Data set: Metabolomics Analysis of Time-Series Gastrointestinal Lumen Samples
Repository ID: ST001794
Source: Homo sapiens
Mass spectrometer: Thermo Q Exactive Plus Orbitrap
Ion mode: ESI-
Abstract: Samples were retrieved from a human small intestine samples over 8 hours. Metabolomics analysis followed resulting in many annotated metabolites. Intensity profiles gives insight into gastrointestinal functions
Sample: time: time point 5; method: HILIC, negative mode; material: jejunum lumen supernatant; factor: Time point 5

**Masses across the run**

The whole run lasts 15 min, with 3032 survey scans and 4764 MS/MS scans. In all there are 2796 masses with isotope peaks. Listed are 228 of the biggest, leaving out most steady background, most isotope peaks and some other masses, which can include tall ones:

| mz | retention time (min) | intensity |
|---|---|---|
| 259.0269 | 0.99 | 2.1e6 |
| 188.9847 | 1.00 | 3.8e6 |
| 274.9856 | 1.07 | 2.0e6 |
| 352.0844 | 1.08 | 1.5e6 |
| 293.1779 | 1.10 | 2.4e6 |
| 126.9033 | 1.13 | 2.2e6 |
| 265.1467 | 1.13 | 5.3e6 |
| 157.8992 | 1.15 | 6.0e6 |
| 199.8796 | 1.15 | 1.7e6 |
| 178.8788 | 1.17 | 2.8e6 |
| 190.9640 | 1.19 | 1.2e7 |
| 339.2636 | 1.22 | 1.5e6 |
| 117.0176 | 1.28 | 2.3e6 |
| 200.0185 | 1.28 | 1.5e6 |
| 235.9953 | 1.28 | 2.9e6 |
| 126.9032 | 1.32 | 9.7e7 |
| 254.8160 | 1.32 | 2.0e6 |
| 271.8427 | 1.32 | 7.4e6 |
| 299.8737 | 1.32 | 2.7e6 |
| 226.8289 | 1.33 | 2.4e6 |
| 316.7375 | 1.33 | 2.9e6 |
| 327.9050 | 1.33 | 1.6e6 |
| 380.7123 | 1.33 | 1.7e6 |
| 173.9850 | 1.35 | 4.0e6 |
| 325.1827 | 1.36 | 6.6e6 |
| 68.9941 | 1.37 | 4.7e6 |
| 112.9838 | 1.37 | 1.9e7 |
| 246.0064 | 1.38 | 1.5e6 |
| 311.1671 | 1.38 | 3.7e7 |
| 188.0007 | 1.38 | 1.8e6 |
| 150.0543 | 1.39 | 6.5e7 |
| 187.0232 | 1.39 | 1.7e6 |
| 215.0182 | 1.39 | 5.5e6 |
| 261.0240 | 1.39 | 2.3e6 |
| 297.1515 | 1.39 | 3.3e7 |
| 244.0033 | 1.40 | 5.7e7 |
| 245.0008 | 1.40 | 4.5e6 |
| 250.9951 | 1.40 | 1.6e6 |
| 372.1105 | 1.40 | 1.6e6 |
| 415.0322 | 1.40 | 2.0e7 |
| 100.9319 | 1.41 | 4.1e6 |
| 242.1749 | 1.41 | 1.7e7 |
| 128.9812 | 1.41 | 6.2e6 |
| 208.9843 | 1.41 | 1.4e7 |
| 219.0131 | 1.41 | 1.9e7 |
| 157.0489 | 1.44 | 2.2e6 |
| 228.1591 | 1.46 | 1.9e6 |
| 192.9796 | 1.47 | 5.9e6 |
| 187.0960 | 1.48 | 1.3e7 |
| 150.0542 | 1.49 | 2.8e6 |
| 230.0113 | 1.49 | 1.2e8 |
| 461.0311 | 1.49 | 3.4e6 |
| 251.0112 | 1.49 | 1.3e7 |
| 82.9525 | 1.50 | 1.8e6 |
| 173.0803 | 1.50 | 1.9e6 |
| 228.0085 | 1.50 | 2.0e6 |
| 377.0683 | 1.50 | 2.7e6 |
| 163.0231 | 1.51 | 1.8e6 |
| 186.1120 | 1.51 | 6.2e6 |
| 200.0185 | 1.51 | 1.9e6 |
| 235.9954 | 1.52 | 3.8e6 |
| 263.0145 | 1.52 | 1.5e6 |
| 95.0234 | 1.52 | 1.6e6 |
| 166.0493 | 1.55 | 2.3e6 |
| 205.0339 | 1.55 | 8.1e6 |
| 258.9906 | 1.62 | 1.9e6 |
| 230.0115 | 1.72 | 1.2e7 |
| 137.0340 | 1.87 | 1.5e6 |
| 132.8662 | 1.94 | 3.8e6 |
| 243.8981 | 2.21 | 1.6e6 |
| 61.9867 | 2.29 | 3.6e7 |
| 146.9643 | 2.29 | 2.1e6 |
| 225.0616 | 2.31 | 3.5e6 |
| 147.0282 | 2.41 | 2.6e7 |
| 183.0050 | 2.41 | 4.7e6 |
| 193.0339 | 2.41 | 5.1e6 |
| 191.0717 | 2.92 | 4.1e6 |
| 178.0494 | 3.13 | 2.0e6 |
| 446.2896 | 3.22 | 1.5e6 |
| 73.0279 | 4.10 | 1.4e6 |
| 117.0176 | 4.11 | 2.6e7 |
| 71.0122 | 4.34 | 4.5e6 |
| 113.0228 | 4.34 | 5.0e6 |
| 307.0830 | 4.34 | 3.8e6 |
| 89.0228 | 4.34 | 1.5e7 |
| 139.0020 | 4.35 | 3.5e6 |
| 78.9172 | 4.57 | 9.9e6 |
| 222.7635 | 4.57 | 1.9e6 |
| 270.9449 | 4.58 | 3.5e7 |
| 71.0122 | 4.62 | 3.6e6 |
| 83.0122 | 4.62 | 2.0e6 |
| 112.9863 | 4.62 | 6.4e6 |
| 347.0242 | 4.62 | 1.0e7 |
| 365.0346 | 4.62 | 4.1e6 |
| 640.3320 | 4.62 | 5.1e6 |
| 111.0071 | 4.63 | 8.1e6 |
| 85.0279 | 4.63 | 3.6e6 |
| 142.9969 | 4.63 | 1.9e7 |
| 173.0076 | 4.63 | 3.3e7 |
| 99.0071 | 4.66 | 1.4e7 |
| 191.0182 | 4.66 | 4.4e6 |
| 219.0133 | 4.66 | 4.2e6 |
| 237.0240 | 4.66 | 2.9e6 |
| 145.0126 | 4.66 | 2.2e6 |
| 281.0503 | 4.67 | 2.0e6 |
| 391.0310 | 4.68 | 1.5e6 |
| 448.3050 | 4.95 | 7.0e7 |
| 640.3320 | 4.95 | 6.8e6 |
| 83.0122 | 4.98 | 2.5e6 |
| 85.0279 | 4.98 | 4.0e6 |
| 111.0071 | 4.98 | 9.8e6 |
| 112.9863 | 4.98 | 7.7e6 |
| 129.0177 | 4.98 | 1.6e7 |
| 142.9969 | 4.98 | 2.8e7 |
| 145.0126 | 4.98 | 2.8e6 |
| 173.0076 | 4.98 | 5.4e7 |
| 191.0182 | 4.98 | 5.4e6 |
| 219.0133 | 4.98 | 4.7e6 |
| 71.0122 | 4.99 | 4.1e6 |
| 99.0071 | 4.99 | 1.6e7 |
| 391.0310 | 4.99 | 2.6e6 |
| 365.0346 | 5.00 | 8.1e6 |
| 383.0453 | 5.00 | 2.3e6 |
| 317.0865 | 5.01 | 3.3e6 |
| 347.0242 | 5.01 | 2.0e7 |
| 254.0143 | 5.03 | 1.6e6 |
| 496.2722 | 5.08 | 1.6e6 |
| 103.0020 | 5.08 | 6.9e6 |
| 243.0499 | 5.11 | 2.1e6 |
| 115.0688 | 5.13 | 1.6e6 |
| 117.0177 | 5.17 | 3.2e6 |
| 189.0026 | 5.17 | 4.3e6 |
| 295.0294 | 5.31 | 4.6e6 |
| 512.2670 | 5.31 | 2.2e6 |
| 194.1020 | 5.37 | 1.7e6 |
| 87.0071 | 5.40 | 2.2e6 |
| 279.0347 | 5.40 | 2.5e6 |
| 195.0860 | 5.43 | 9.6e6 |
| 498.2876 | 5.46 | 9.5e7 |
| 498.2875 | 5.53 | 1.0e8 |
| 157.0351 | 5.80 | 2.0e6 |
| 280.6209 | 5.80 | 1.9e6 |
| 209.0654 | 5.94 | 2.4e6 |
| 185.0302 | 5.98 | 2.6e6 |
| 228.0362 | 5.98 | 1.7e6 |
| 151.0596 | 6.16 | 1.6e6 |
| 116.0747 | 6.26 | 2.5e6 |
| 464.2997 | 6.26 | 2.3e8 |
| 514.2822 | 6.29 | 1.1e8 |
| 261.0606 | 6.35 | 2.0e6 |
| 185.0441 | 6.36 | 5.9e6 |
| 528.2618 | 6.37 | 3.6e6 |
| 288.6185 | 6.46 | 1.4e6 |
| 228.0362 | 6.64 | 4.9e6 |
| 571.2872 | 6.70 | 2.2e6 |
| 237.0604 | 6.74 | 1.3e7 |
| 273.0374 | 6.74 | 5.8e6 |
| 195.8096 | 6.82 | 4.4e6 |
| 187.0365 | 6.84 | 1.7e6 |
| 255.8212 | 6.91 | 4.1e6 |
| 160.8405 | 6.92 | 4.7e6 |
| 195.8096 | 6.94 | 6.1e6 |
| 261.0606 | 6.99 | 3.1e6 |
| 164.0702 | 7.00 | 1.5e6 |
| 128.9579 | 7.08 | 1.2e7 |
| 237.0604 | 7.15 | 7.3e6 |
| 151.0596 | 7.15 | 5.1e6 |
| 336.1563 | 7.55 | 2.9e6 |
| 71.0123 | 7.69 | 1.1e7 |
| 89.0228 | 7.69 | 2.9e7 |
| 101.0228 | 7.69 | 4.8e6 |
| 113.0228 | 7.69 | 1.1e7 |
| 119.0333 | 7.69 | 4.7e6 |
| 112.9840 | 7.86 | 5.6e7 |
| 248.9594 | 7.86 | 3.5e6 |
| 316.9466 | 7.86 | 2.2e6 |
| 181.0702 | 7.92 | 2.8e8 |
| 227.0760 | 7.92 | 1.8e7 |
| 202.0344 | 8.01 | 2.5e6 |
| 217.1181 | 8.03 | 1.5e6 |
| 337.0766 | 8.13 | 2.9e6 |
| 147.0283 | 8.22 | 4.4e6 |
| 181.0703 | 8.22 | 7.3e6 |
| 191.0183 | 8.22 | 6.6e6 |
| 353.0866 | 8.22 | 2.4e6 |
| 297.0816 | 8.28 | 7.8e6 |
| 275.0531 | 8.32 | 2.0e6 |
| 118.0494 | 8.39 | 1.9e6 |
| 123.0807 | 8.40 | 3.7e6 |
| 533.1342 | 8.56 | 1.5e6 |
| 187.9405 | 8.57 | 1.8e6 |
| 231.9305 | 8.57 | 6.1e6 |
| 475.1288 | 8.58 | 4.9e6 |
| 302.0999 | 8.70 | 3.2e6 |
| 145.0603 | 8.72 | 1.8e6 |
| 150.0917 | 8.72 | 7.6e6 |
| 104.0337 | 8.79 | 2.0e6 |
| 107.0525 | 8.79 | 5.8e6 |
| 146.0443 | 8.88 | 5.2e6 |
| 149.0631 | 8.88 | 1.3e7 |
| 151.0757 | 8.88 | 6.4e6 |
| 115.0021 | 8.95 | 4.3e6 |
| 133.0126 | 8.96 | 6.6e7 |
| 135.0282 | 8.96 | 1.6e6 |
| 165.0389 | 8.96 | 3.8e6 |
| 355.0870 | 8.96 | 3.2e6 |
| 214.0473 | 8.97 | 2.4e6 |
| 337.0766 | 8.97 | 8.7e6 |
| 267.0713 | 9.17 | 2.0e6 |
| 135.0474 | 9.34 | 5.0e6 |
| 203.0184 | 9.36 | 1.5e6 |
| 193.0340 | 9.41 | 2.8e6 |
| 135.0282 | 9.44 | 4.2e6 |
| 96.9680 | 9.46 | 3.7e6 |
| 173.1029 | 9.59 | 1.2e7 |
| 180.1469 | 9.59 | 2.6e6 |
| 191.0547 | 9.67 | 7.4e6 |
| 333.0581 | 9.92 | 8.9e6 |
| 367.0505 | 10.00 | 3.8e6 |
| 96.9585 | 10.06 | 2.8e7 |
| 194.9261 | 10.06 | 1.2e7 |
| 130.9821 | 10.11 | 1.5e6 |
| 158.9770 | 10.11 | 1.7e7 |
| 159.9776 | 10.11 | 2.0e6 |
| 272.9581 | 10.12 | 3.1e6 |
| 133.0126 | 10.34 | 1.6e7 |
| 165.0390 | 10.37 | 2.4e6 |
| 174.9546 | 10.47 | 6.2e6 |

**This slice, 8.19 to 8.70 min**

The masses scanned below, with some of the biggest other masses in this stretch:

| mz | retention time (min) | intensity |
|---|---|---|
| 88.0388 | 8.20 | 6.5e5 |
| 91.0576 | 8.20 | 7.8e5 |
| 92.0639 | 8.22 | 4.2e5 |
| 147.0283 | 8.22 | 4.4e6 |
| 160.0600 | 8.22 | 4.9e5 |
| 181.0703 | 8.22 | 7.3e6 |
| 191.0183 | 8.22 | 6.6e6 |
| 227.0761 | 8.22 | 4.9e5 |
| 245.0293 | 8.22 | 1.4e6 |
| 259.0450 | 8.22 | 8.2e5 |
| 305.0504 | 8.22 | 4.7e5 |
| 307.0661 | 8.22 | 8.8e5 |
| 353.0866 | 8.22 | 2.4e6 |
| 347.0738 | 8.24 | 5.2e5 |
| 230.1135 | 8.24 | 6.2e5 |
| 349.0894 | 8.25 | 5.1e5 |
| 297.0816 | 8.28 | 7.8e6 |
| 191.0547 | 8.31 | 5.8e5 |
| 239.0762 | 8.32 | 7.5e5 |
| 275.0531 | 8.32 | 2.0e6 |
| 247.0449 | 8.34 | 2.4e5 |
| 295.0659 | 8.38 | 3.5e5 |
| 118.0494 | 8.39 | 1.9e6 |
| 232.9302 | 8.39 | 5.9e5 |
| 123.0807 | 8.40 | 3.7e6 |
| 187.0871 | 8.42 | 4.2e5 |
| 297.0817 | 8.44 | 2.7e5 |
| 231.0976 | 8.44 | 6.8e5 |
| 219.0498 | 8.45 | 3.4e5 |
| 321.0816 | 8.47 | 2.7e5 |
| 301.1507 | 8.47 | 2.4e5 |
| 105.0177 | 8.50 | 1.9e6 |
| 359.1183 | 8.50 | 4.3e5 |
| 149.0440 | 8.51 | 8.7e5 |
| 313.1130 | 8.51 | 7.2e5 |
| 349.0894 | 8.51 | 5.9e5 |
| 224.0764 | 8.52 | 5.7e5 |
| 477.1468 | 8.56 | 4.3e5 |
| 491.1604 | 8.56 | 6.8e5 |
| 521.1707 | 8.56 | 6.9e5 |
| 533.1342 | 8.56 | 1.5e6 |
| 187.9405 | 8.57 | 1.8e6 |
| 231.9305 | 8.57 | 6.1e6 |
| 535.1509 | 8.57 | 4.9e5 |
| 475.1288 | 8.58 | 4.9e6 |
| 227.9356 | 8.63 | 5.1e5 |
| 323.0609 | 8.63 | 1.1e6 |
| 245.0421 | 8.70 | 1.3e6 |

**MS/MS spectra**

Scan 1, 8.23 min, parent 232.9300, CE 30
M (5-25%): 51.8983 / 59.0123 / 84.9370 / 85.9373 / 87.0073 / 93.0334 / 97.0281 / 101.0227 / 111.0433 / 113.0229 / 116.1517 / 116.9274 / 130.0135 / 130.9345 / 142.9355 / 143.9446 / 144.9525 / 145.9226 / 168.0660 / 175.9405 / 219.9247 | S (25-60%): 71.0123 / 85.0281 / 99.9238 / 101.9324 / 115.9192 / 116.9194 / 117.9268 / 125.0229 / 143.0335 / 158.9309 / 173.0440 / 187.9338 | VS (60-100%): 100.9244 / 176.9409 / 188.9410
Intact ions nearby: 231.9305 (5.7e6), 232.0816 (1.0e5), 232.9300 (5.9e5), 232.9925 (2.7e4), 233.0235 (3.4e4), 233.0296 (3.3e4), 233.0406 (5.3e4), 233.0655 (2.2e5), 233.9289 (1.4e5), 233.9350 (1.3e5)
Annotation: Likely inorganic or metal-containing ion.

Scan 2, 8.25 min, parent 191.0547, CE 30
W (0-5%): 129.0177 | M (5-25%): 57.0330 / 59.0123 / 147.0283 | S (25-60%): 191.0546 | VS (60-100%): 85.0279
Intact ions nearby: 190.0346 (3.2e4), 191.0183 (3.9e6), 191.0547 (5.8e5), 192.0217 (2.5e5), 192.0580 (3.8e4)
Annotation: Tentative: Quinic acid (C7H12O6, [M-H]-), C1(O)C(O)CC(O)(C(=O)O)CC1O, or a close isomer.
Peaks:
  191.0546: C7H11O6- precursor
  85.0279: C4H5O2-
  59.0123: C2H3O2-

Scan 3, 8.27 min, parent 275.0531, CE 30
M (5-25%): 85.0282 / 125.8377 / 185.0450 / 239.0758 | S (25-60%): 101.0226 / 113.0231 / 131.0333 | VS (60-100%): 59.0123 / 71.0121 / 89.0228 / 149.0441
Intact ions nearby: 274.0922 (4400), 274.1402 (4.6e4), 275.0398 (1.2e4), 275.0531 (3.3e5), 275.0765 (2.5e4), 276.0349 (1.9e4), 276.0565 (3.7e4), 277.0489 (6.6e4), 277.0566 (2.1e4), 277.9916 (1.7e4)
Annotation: Ion formula probably C8H16ClO8-.
Candidates for C8H16O8 [M+Cl]-, with the chance of each:
  OCC(O)C(O)C1OC(O)(CO)C(O)C1O, p=30%
  OCC(O)C1OC(O)C(O)(CO)C(O)C1O, p=4%
  glycero-galacto-Octulose, OCC(O)C1OC(O)(CO)C(O)C(O)C1O, p=3%
  none of these, p=63%
Peaks:
  239.0758: C8H15O8- (loss of HCl)
  185.0450: C8H9O5-
  149.0441: C5H9O5-
  131.0333: C5H7O4-
  113.0231: C5H5O3-
  101.0226: C4H5O3-
  89.0228: C3H5O3-
  85.0282: C4H5O2-
  71.0121: C3H3O2-
  59.0123: C2H3O2-

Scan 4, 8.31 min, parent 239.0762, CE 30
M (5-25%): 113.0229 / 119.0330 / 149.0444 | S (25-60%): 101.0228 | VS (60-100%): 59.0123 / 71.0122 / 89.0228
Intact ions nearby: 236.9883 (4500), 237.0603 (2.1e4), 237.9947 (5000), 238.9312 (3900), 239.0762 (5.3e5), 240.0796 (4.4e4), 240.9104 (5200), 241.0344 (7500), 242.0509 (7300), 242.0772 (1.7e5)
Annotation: Comes out with scan 3, whose fragments include this mass, so it may be a piece formed before the scan. From this scan alone: Composition C8H15O8-; not identified further.
Peaks:
  149.0444: C5H9O5- (loss of C3H6O3)
  119.0330: C4H7O4-
  113.0229: C5H5O3-
  101.0228: C4H5O3-
  89.0228: C3H5O3-
  71.0122: C3H3O2-
  59.0123: C2H3O2-

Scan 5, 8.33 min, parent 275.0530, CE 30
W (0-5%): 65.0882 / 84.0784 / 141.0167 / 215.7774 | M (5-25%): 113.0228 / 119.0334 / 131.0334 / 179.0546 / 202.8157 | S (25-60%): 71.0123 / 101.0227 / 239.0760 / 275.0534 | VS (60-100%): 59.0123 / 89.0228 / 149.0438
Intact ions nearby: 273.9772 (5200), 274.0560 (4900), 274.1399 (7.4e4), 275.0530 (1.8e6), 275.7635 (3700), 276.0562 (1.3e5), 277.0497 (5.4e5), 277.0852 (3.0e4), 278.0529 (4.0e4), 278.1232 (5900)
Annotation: Ion formula probably C8H16ClO8-.
Candidates for C8H16O8 [M+Cl]-, with the chance of each:
  OCC(O)C(O)C1OC(O)(CO)C(O)C1O, p=30%
  OCC(O)C1OC(O)C(O)(CO)C(O)C1O, p=4%
  glycero-galacto-Octulose, OCC(O)C1OC(O)(CO)C(O)C(O)C1O, p=3%
  none of these, p=63%
Peaks:
  275.0534: C8H16ClO8- precursor
  239.0760: C8H15O8- (loss of HCl)
  179.0546: C6H11O6- (loss of C2H5ClO2)
  149.0438: C5H9O5-
  141.0167: C6H5O4-
  131.0334: C5H7O4-
  119.0334: C4H7O4-
  113.0228: C5H5O3-
  101.0227: C4H5O3-
  89.0228: C3H5O3-
  71.0123: C3H3O2-
  59.0123: C2H3O2-

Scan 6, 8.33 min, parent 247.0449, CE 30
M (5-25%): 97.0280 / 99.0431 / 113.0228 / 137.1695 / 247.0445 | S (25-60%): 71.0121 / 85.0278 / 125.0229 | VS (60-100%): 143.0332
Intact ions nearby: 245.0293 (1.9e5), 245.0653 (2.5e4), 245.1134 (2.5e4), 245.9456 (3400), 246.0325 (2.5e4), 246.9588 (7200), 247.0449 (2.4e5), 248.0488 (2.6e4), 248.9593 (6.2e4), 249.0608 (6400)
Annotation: Losses from the precursor: C6H8O6 to 71.0121. Tentative formulas, best first: C9H11O8- 0.84; C10H7N4O4- 0.08. If right, neutral C9H12O8, [M-H]-. Under C9H11O8-: assigned ions: 143.0332 C6H7O4-, 125.0229 C6H5O3-, 113.0228 C5H5O3-, 99.0431 C5H7O2-, 97.0280 C5H5O2-, 85.0278 C4H5O2-, 71.0121 C3H3O2-. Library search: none.

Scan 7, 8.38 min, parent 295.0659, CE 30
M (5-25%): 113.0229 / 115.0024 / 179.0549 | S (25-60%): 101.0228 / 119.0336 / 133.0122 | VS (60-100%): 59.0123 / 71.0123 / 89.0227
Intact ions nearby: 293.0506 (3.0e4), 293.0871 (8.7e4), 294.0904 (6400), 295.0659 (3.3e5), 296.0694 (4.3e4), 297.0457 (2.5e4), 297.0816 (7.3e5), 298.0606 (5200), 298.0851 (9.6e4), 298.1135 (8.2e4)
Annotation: C10H15O10-; most likely C10H16O10 as [M-H]-. No structure assigned.
Candidates for C10H16O10 [M-H]-, with the chance of each:
  Malic acid-1-O-glucopyranoside, O=C(O)CC(OC1OC(CO)C(O)C(O)C1O)C(=O)O, p=11%
  O=C(O)CC(O)C(=O)OCC1(O)OC(CO)C(O)C1O (in silico), p=7%
  O=C(O)CC(O)C(=O)OCC1OC(O)C(O)C(O)C1O, p=7%
  O=CC(OC(=O)C(O)CC(=O)O)C(O)C(O)C(O)CO, p=5%
  none of these, p=70%
Peaks:
  179.0549: C6H11O6-
  133.0122: C4H5O5-
  119.0336: C4H7O4-
  115.0024: C4H3O4-
  113.0229: C5H5O3-
  101.0228: C4H5O3-
  89.0227: C3H5O3-
  71.0123: C3H3O2-
  59.0123: C2H3O2-

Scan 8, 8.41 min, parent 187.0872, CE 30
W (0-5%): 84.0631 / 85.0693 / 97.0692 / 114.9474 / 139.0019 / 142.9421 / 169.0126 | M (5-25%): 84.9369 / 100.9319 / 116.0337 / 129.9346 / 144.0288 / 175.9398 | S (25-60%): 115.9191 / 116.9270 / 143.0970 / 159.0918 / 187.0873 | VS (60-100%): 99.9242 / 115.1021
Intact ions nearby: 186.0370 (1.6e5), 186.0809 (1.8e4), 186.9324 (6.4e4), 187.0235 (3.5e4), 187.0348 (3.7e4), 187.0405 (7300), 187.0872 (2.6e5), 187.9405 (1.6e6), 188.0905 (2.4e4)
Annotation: Losses from the precursor: CO to 159.0918, CO2 to 143.0970. No confident formula. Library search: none.

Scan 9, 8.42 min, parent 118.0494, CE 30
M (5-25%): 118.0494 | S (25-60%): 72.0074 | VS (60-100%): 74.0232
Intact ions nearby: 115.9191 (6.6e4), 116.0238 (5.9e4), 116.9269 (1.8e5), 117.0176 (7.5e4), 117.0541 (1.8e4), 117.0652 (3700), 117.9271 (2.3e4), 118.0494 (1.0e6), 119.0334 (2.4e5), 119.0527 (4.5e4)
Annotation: C4H9NO3, seen as [M-H]-; assigned to threonine, CC(O)C(N)C(=O)O.
Candidates for C4H9NO3 [M-H]-, with the chance of each:
  threonine, CC(O)C(N)C(=O)O, p=93%
  none of these, p=7%
Peaks:
  118.0494: C4H8NO3- precursor
  74.0232: C2H4NO2- glycinate
  72.0074: C2H2NO2- (loss of C2H6O)

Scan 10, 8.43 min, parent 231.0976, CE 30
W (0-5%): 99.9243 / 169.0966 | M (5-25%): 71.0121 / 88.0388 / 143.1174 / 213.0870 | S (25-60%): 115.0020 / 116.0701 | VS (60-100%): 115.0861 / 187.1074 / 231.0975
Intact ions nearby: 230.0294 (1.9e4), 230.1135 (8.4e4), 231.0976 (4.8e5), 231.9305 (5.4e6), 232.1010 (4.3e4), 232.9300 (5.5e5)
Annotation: Composition C9H15N2O5-; not identified further. Likely class: Carboxylic acids and derivatives.
Peaks:
  231.0975: C9H15N2O5- precursor
  213.0870: C9H13N2O4- (loss of H2O)
  187.1074: C8H15N2O3- (loss of CO2)
  143.1174: C7H15N2O- (loss of C2O4)
  116.0701: C5H10NO2-
  115.0861: C5H11N2O-
  115.0020: C4H3O4-
  88.0388: C3H6NO2-
  71.0121: C3H3O2-

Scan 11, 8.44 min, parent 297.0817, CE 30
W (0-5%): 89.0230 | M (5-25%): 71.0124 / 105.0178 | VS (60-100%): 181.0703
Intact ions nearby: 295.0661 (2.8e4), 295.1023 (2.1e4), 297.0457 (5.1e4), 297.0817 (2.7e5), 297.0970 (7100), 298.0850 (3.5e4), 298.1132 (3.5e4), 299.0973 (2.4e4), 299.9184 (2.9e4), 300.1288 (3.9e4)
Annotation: Composition C10H17O10-; not identified further.
Peaks:
  181.0703: C6H13O6-
  105.0178: C3H5O4-
  71.0124: C3H3O2-

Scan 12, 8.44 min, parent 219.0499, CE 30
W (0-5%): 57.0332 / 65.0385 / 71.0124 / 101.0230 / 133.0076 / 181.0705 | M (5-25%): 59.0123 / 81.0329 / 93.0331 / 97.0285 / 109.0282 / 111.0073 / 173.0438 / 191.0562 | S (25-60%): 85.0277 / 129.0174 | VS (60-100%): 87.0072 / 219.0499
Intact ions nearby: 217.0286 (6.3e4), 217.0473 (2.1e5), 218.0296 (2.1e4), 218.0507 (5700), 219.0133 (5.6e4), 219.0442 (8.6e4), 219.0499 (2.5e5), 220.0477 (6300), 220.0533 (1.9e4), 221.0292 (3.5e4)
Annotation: Composition C8H11O7-; not identified further.
Peaks:
  219.0499: C8H11O7- precursor
  191.0562: C7H11O6- (loss of CO)
  173.0438: C7H9O5- (loss of CH2O2)
  129.0174: C5H5O4- (loss of C3H6O3)
  111.0073: C5H3O3-
  109.0282: C6H5O2-
  101.0230: C4H5O3-
  97.0285: C5H5O2-
  93.0331: C6H5O-
  87.0072: C3H3O3-
  85.0277: C4H5O2-
  81.0329: C5H5O-
  71.0124: C3H3O2-
  65.0385: C5H5-
  59.0123: C2H3O2-
  57.0332: C3H5O-

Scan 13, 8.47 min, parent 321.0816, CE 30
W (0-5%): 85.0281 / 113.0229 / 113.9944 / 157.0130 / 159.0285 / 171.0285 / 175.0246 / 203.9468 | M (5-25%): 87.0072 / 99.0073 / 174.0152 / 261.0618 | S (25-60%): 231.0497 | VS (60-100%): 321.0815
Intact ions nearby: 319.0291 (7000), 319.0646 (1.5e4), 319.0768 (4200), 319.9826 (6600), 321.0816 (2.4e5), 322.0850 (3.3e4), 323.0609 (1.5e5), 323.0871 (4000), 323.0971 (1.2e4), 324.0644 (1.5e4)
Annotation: Composition C12H17O10-; not identified further.
Peaks:
  321.0815: C12H17O10- precursor
  261.0618: C10H13O8- (loss of C2H4O2)
  231.0497: C9H11O7- (loss of C3H6O3)
  175.0246: C6H7O6-
  171.0285: C7H7O5-
  159.0285: C6H7O5-
  157.0130: C6H5O5-
  113.0229: C5H5O3-
  99.0073: C4H3O3-
  87.0072: C3H3O3-
  85.0281: C4H5O2-

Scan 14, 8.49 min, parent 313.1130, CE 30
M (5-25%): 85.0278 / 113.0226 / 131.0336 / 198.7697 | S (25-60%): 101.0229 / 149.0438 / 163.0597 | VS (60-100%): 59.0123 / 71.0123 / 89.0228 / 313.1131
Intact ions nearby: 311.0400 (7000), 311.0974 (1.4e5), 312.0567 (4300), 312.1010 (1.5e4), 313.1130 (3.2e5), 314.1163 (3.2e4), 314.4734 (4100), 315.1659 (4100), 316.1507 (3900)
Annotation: Composition C11H21O10-; not identified further.
Peaks:
  313.1131: C11H21O10- precursor
  163.0597: C6H11O5-
  149.0438: C5H9O5-
  131.0336: C5H7O4-
  113.0226: C5H5O3-
  101.0229: C4H5O3-
  89.0228: C3H5O3-
  85.0278: C4H5O2-
  71.0123: C3H3O2-
  59.0123: C2H3O2-

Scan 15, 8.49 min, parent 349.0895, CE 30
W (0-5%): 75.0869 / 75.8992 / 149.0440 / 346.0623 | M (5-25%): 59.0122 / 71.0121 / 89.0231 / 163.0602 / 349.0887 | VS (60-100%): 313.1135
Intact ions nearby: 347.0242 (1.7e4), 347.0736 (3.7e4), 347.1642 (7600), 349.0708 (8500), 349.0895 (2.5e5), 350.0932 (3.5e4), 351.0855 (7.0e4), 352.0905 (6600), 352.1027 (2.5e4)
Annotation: Appears at about the same time as scan 14, and the two masses fit one molecule, C11H22O10, as [M-H]- there and [M+Cl]- here. The ion is then C11H22ClO10-.
Candidates for C11H22O10 [M+Cl]-, with the chance of each:
  OCC(O)C(O)C(O)COC1OC(CO)C(O)C(O)C1O, p=8%
  OCC(O)C(O)C(CO)OC1OC(C(O)CO)C(O)C1O, p=3%
  none of these, p=89%
Peaks:
  349.0887: C11H22ClO10- precursor
  313.1135: C11H21O10- (loss of HCl)
  163.0602: C6H11O5-
  149.0440: C5H9O5-
  89.0231: C3H5O3-
  71.0121: C3H3O2-
  59.0122: C2H3O2-

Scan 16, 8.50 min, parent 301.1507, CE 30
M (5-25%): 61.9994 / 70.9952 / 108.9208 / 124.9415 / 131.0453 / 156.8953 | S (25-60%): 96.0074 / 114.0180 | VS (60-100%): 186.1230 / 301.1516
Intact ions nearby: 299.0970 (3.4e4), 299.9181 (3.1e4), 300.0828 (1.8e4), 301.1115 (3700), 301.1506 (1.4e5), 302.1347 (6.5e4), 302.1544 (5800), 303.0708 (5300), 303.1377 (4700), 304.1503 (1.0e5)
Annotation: Composition C12H21N4O5-; not identified further.
Peaks:
  301.1516: C12H21N4O5- precursor
  186.1230: C8H16N3O2-
  131.0453: C4H7N2O3-
  114.0180: C4H4NO3-
  96.0074: C4H2NO2-

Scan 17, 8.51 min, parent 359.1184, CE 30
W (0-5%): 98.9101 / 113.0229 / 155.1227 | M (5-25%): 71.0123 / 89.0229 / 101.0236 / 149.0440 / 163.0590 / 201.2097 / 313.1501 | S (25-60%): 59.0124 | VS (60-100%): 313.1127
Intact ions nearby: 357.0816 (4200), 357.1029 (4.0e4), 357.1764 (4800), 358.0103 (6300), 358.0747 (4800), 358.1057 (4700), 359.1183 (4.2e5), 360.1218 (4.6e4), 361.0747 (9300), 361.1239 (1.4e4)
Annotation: Comes out with scan 15, and together they fit one molecule, C11H22O10, as [M+Cl]- there and [M+HCOO]- here. The ion is then C12H23O12-.
Peaks:
  313.1127: C11H21O10- (loss of CH2O2)
  163.0590: C6H11O5-
  149.0440: C5H9O5-
  113.0229: C5H5O3-
  101.0236: C4H5O3-
  89.0229: C3H5O3-
  71.0123: C3H3O2-
  59.0124: C2H3O2-

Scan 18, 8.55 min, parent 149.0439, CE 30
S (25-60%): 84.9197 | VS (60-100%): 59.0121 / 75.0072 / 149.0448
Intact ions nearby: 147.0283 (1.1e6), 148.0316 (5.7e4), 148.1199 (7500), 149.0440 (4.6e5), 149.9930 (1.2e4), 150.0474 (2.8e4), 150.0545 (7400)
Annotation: Ion formula probably C5H9O5-.
Peaks:
  149.0448: C5H9O5- precursor
  75.0072: C2H3O3- (loss of C3H6O2)
  59.0121: C2H3O2- (loss of C3H6O3)

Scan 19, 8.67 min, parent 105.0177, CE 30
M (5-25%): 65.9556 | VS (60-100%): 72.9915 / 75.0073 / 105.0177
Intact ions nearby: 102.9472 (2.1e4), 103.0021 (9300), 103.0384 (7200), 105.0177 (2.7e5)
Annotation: Composition C3H5O4-; not identified further.
Peaks:
  105.0177: C3H5O4- precursor
  75.0073: C2H3O3- (loss of CH2O)
  72.9915: C2HO3- (loss of CH4O)

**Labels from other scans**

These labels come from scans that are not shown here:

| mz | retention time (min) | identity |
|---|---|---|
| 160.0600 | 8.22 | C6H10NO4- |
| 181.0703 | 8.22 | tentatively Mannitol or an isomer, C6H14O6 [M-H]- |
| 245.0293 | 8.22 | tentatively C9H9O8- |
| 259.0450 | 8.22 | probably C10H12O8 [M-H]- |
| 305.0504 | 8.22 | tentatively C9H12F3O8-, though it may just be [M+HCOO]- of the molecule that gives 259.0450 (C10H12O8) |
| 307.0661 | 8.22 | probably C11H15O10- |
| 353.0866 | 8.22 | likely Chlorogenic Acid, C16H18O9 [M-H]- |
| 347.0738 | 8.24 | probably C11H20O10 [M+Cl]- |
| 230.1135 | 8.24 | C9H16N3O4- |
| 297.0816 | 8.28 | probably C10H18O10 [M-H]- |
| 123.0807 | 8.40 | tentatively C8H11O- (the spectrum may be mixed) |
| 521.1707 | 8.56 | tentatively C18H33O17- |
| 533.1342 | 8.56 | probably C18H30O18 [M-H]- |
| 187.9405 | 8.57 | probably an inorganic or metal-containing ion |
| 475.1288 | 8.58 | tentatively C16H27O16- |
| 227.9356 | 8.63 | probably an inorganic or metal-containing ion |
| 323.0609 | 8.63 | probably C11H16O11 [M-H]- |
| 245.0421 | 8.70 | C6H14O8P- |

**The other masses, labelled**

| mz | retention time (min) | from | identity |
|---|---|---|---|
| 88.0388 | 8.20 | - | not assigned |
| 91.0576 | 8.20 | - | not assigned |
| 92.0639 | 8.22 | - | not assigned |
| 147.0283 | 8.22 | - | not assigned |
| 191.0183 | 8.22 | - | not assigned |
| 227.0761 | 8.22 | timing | probably [M+HCOO]- of the molecule that gives 181.0703 (tentatively Mannitol or an isomer) |
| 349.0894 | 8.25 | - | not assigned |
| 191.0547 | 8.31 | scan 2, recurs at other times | tentatively Quinic acid or an isomer, C7H12O6 [M-H]- (perhaps background, or a peak's tail) |
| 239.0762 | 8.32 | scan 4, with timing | C8H15O8-, probably an in-source fragment of the molecule that gives 275.0531 (tentatively C8H16ClO8-) |
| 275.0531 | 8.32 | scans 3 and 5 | tentatively C8H16ClO8- |
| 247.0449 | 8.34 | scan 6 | not assigned |
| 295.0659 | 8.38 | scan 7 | probably C10H16O10 [M-H]- |
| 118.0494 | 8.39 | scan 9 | threonine, C4H9NO3 [M-H]- |
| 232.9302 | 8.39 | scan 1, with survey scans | probably an isotope peak of 231.9305 |
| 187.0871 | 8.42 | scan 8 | not assigned |
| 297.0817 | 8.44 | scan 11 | C10H17O10- |
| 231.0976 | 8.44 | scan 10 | C9H15N2O5- |
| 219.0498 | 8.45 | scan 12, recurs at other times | C8H11O7- (perhaps background, or a peak's tail) |
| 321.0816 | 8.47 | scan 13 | C12H17O10- |
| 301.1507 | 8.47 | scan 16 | C12H21N4O5- |
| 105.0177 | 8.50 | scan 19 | C3H5O4- |
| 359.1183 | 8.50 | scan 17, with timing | probably [M+HCOO]- of the molecule that gives 349.0894 (C11H22O10) |
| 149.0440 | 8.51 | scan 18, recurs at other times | tentatively C5H9O5- (perhaps background, or a peak's tail) |
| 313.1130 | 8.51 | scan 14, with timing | probably [M-H]- of the molecule that gives 349.0894 (C11H22O10) |
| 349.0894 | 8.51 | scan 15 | probably C11H22O10 [M+Cl]- |
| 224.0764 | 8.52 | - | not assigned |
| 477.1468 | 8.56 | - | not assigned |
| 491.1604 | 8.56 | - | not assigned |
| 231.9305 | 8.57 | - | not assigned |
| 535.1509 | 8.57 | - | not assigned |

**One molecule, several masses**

- At 8.22 min, 2 masses probably come from one molecule, tentatively Mannitol or an isomer (C6H14O6): 181.0703 [M-H]- and 227.0761 [M+HCOO]-.
- At 8.51 min, 3 masses probably come from one molecule, C11H22O10: 349.0894 [M+Cl]-, 313.1130 [M-H]- and 359.1183 [M+HCOO]-.